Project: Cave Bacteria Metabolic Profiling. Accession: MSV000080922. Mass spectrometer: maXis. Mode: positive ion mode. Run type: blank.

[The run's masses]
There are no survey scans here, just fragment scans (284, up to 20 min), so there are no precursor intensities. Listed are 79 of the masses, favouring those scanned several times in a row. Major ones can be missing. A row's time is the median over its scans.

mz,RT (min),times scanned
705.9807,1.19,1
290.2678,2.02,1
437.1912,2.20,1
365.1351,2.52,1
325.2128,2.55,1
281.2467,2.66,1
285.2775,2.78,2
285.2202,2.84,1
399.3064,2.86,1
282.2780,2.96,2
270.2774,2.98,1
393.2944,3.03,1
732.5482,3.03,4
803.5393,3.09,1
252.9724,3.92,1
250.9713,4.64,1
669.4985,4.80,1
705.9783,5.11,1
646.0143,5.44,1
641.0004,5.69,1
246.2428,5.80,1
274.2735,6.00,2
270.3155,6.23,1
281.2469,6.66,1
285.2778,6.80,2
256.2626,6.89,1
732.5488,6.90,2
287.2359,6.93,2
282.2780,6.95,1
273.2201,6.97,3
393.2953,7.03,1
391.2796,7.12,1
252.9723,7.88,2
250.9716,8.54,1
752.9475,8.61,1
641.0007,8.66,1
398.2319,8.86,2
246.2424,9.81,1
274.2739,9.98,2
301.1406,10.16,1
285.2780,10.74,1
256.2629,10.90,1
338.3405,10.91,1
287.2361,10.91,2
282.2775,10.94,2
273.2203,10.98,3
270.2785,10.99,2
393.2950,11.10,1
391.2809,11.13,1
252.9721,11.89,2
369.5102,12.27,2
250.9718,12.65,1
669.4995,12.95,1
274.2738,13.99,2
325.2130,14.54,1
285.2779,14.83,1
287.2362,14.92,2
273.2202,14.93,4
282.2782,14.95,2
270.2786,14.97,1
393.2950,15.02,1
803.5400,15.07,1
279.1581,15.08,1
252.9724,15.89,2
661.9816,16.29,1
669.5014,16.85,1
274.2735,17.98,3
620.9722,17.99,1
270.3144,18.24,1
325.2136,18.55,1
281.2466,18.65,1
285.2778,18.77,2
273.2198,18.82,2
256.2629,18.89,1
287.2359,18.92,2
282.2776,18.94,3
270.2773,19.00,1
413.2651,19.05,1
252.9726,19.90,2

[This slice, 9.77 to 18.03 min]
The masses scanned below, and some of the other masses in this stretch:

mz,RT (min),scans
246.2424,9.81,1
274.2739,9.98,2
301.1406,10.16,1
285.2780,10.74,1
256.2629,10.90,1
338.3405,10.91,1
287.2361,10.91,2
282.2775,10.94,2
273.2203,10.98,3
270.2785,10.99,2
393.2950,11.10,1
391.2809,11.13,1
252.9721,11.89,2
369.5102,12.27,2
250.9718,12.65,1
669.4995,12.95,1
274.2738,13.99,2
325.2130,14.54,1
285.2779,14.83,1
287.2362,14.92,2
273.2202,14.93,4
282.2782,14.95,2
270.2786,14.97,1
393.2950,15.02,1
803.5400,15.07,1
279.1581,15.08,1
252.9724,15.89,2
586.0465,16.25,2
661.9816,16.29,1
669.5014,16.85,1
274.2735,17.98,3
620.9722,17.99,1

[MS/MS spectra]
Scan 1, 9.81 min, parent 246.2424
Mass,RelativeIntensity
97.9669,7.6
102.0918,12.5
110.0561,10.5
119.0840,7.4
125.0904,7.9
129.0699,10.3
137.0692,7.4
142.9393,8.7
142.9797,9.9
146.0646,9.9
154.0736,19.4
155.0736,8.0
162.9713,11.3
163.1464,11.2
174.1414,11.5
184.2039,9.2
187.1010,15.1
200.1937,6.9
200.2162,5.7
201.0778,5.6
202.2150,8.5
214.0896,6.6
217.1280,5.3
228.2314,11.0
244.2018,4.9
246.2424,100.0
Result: Best ion formula, uncertain: C14H32NO2+. A better scan would help confirm this.

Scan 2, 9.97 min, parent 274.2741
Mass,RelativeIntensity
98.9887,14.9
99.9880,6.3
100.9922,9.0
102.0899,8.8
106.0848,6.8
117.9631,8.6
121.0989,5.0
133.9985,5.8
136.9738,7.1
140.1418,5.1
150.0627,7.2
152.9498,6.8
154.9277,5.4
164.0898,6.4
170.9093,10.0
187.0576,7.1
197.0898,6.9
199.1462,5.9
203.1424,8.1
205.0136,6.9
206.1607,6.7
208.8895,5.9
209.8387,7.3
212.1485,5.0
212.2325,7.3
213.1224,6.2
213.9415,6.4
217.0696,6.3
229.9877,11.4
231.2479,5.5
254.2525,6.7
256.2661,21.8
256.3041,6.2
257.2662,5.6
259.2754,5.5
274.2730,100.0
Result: Best ion formula, uncertain: C16H36NO2+.

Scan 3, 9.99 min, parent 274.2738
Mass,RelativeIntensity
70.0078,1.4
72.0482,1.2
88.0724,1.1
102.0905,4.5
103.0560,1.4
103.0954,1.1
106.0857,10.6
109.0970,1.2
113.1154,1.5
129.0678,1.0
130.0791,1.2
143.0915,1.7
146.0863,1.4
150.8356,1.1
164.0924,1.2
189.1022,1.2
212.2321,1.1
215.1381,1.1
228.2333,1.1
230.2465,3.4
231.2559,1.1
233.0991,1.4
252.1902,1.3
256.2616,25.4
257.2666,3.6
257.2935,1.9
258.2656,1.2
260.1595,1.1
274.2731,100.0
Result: Best ion formula, uncertain: C16H36NO2+.
Peaks:
- 102.0905 = C5H12NO+
- 106.0857 = C4H12NO2+
- 228.2333 = C14H30NO+ (C2H6O lost)
- 230.2465 = C14H32NO+ (C2H4O lost)
- 256.2616 = C16H34NO+ (H2O lost)
- 274.2731 = C16H36NO2+ (precursor)
Possible structures (probability):
- 24% Palmitic acid, CCCCCCCCCCCCCCCC(=O)O as [M+NH4]+
- 6% Lauryldiethanolamine, CCCCCCCCCCCCN(CCO)CCO as [M+H]+
- 70% not listed

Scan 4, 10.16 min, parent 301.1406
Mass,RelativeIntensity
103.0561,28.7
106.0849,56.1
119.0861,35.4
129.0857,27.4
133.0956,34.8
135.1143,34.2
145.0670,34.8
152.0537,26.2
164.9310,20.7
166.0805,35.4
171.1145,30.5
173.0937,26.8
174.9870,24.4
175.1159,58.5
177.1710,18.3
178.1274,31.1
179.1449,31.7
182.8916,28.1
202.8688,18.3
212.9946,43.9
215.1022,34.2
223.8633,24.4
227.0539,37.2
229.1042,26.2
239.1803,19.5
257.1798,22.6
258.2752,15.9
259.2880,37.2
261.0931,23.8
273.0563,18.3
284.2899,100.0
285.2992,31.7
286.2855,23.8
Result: Fragments with one fitting formula: 133.0956 C5H13N2O2+, 106.0849 C4H12NO2+.

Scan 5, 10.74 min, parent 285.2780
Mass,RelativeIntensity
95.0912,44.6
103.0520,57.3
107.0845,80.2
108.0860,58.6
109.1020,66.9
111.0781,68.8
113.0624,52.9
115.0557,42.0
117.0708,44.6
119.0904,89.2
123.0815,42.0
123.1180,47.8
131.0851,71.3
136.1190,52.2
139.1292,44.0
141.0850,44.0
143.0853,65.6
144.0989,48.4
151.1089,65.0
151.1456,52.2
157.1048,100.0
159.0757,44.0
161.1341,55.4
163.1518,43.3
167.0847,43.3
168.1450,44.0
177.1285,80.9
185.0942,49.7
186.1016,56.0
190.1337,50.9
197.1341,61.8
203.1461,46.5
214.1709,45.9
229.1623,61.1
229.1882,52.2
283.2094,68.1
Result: Best ion formula, uncertain: C18H37O2+. A better scan would help confirm this. Much of the strong signal is not assigned to this ion.

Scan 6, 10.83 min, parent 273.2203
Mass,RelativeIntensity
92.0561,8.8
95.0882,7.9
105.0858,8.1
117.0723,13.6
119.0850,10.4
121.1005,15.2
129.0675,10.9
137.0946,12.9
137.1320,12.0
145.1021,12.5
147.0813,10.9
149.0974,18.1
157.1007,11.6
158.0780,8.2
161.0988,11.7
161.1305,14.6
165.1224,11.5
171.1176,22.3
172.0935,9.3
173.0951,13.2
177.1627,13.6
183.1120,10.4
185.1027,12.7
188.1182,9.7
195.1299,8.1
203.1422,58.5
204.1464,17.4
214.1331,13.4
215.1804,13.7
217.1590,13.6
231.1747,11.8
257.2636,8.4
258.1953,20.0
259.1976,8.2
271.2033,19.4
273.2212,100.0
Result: Best ion formula, uncertain: C19H29O+.
Peaks:
- 119.0850 = C9H11+
- 121.1005 = C9H13+
- 137.0946 = C9H13O+
- 137.1320 = C10H17+
- 145.1021 = C11H13+
- 147.0813 = C10H11O+
- 149.0974 = C10H13O+
- 157.1007 = C12H13+
- 171.1176 = C13H15+
- 173.0951 = C12H13O+
- 177.1627 = C13H21+ (C6H8O lost)
- 203.1422 = C14H19O+ (C5H10 lost)
- 215.1804 = C16H23+ (C3H6O lost)
- 217.1590 = C15H21O+ (C4H8 lost)
- 231.1747 = C16H23O+ (C3H6 lost)
- 273.2212 = C19H29O+ (precursor)

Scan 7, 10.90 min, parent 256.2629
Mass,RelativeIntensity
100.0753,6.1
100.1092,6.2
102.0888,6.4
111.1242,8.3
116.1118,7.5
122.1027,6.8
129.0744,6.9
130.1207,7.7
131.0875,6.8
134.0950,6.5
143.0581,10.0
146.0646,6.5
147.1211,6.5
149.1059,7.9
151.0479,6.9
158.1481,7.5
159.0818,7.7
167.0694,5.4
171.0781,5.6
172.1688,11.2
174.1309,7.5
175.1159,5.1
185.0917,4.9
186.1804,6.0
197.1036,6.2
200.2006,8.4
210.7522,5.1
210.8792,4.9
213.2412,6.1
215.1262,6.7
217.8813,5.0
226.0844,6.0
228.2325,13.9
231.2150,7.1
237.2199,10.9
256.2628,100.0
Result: Best ion formula, uncertain: C16H34NO+.

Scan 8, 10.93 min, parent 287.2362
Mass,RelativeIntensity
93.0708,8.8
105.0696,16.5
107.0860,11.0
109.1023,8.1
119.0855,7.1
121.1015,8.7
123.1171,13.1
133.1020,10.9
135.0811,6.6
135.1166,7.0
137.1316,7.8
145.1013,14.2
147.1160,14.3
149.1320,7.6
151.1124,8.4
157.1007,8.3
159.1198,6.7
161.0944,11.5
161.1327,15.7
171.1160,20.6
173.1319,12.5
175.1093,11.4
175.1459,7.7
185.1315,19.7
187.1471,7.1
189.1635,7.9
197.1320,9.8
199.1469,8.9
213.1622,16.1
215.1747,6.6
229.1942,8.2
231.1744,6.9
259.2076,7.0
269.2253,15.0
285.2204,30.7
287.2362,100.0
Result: The ion is C20H31O+.
Peaks:
- 93.0708 = C7H9+
- 105.0696 = C8H9+
- 107.0860 = C8H11+
- 109.1023 = C8H13+
- 119.0855 = C9H11+
- 121.1015 = C9H13+
- 123.1171 = C9H15+
- 133.1020 = C10H13+
- 135.0811 = C9H11O+
- 135.1166 = C10H15+
- 137.1316 = C10H17+
- 145.1013 = C11H13+
- 147.1160 = C11H15+
- 149.1320 = C11H17+
- 151.1124 = C10H15O+
- 157.1007 = C12H13+
- 161.0944 = C11H13O+
- 161.1327 = C12H17+
- 171.1160 = C13H15+
- 173.1319 = C13H17+
- 185.1315 = C14H17+
- 187.1471 = C14H19+
- 189.1635 = C14H21+ (C6H10O lost)
- 199.1469 = C15H19+ (C5H12O lost)
- 213.1622 = C16H21+ (C4H10O lost)
- 229.1942 = C17H25+ (C3H6O lost)
- 231.1744 = C16H23O+ (C4H8 lost)
- 259.2076 = C18H27O+ (C2H4 lost)
- 269.2253 = C20H29+ (H2O lost)
- 287.2362 = C20H31O+ (precursor)

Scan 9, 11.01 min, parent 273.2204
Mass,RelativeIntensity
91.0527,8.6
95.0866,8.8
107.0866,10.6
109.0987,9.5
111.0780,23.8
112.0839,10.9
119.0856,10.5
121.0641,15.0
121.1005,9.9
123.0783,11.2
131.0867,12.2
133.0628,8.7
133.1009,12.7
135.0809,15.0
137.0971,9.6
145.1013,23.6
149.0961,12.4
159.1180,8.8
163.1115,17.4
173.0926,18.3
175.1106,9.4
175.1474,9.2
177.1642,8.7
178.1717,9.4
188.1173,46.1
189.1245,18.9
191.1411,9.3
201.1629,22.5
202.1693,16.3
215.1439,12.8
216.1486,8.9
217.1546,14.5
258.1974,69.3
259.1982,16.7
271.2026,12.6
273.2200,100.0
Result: The ion is C19H29O+. A better scan would help confirm this.
Peaks:
- 91.0527 = C7H7+
- 95.0866 = C7H11+
- 107.0866 = C8H11+
- 119.0856 = C9H11+
- 121.0641 = C8H9O+
- 121.1005 = C9H13+
- 131.0867 = C10H11+
- 133.1009 = C10H13+
- 135.0809 = C9H11O+
- 137.0971 = C9H13O+
- 145.1013 = C11H13+
- 149.0961 = C10H13O+
- 159.1180 = C12H15+
- 163.1115 = C11H15O+
- 175.1106 = C12H15O+ (C7H14 lost)
- 175.1474 = C13H19+ (C6H10O lost)
- 177.1642 = C13H21+ (C6H8O lost)
- 191.1411 = C13H19O+ (C6H10 lost)
- 201.1629 = C15H21+ (C4H8O lost)
- 215.1439 = C15H19O+ (C4H10 lost)
- 273.2200 = C19H29O+ (precursor)

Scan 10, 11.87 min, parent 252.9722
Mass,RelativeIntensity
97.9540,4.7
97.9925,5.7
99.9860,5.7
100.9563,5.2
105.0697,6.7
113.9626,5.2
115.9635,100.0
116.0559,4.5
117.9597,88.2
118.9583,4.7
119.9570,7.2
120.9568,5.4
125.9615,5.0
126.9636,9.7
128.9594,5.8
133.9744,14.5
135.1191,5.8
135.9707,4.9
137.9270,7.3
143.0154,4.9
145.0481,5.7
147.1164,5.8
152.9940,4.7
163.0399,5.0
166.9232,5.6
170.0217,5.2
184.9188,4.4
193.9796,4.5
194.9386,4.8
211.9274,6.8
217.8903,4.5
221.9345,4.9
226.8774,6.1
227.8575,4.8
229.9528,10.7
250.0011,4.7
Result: Reads as inorganic or metal-containing ion. A better scan would help confirm this.

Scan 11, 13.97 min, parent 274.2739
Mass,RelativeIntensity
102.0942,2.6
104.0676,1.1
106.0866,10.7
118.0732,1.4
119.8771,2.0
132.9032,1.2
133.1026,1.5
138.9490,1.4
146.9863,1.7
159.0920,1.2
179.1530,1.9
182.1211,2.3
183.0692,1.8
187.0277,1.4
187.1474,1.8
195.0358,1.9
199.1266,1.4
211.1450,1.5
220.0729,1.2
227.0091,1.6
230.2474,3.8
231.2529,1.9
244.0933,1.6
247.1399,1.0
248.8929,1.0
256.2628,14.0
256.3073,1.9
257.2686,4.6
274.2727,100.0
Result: The ion is C16H36NO2+.

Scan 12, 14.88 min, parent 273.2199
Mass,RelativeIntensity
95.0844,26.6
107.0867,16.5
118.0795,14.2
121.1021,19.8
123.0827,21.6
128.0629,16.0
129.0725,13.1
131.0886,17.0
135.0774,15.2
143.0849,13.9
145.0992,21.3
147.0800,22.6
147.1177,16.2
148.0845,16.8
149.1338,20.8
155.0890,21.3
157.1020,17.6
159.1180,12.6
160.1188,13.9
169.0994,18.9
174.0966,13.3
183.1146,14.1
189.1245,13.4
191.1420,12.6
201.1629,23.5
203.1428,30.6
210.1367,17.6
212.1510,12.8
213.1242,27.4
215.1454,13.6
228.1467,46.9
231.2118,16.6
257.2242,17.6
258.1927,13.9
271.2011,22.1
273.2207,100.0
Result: The ion is C19H29O+. A better scan would help confirm this.

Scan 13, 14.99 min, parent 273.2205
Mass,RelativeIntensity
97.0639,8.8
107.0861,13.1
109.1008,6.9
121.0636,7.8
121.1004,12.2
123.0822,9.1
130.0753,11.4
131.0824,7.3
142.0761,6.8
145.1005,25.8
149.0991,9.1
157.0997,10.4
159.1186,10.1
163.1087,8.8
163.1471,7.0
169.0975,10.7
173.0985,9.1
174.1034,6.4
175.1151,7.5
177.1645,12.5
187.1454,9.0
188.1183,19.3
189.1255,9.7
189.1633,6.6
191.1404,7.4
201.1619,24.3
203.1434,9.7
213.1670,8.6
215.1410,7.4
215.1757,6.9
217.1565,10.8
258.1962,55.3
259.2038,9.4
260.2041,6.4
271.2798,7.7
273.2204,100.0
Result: Best ion formula, uncertain: C19H29O+.
Peaks:
- 97.0639 = C6H9O+
- 107.0861 = C8H11+
- 109.1008 = C8H13+
- 121.0636 = C8H9O+
- 121.1004 = C9H13+
- 123.0822 = C8H11O+
- 145.1005 = C11H13+
- 157.0997 = C12H13+
- 159.1186 = C12H15+
- 163.1471 = C12H19+
- 177.1645 = C13H21+ (C6H8O lost)
- 189.1255 = C13H17O+ (C6H12 lost)
- 189.1633 = C14H21+ (C5H8O lost)
- 201.1619 = C15H21+ (C4H8O lost)
- 203.1434 = C14H19O+ (C5H10 lost)
- 215.1410 = C15H19O+ (C4H10 lost)
- 217.1565 = C15H21O+ (C4H8 lost)
- 259.2038 = C18H27O+ (CH2 lost)
- 273.2204 = C19H29O+ (precursor)

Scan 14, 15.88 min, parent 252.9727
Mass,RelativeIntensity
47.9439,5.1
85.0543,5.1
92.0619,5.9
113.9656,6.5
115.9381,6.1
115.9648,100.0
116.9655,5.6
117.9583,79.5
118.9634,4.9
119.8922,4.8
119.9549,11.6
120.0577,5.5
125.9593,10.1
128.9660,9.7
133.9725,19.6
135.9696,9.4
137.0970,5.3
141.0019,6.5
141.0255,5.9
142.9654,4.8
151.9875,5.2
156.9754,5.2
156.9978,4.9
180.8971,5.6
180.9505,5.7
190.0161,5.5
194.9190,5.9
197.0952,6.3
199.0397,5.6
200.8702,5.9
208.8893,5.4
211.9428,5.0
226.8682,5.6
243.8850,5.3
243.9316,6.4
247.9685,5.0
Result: Reads as inorganic or metal-containing ion. A better scan would help confirm this.

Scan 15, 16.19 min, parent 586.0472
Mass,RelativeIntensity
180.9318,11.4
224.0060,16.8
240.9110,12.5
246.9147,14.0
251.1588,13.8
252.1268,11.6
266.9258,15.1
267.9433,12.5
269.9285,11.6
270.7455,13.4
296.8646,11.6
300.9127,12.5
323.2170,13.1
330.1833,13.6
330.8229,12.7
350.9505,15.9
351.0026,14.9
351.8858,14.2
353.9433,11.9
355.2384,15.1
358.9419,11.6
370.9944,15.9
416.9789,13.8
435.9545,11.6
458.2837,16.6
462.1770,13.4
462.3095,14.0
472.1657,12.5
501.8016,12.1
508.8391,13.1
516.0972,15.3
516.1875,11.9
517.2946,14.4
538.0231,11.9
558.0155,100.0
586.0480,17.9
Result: Losses from the precursor: C2H4 to 558.0155.

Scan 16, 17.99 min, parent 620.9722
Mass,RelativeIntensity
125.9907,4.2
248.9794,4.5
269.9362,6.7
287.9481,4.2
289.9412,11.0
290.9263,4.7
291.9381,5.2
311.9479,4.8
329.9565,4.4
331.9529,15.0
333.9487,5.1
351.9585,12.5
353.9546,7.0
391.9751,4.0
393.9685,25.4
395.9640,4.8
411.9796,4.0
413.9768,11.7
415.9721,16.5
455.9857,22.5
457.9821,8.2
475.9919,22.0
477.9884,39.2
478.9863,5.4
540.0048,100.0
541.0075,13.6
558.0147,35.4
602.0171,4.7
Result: Reads as inorganic or metal-containing ion.

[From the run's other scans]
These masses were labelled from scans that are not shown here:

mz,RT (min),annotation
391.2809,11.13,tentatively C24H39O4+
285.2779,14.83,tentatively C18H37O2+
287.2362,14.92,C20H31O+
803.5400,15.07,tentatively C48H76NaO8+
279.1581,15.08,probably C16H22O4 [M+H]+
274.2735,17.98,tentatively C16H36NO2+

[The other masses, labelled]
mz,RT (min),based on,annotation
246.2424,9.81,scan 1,tentatively C14H32NO2+
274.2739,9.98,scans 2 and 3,tentatively C16H36NO2+
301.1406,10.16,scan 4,not assigned
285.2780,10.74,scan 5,tentatively C18H37O2+ (the spectrum may be mixed)
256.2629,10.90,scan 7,tentatively C16H34NO+
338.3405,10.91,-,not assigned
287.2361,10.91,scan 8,C20H31O+
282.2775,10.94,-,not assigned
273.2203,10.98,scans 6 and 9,tentatively C19H29O+
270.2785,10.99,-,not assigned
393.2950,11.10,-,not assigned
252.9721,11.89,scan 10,probably an inorganic or metal-containing ion
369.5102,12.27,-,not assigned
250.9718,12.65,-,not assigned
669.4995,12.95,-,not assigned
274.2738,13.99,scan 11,probably C16H36NO2+
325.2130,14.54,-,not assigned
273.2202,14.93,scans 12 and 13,probably C19H29O+
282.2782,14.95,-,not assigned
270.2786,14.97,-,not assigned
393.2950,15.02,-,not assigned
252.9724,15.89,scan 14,probably an inorganic or metal-containing ion
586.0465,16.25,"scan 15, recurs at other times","not assigned (perhaps background, or a peak's tail)"
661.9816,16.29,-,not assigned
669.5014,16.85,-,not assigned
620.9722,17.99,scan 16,probably an inorganic or metal-containing ion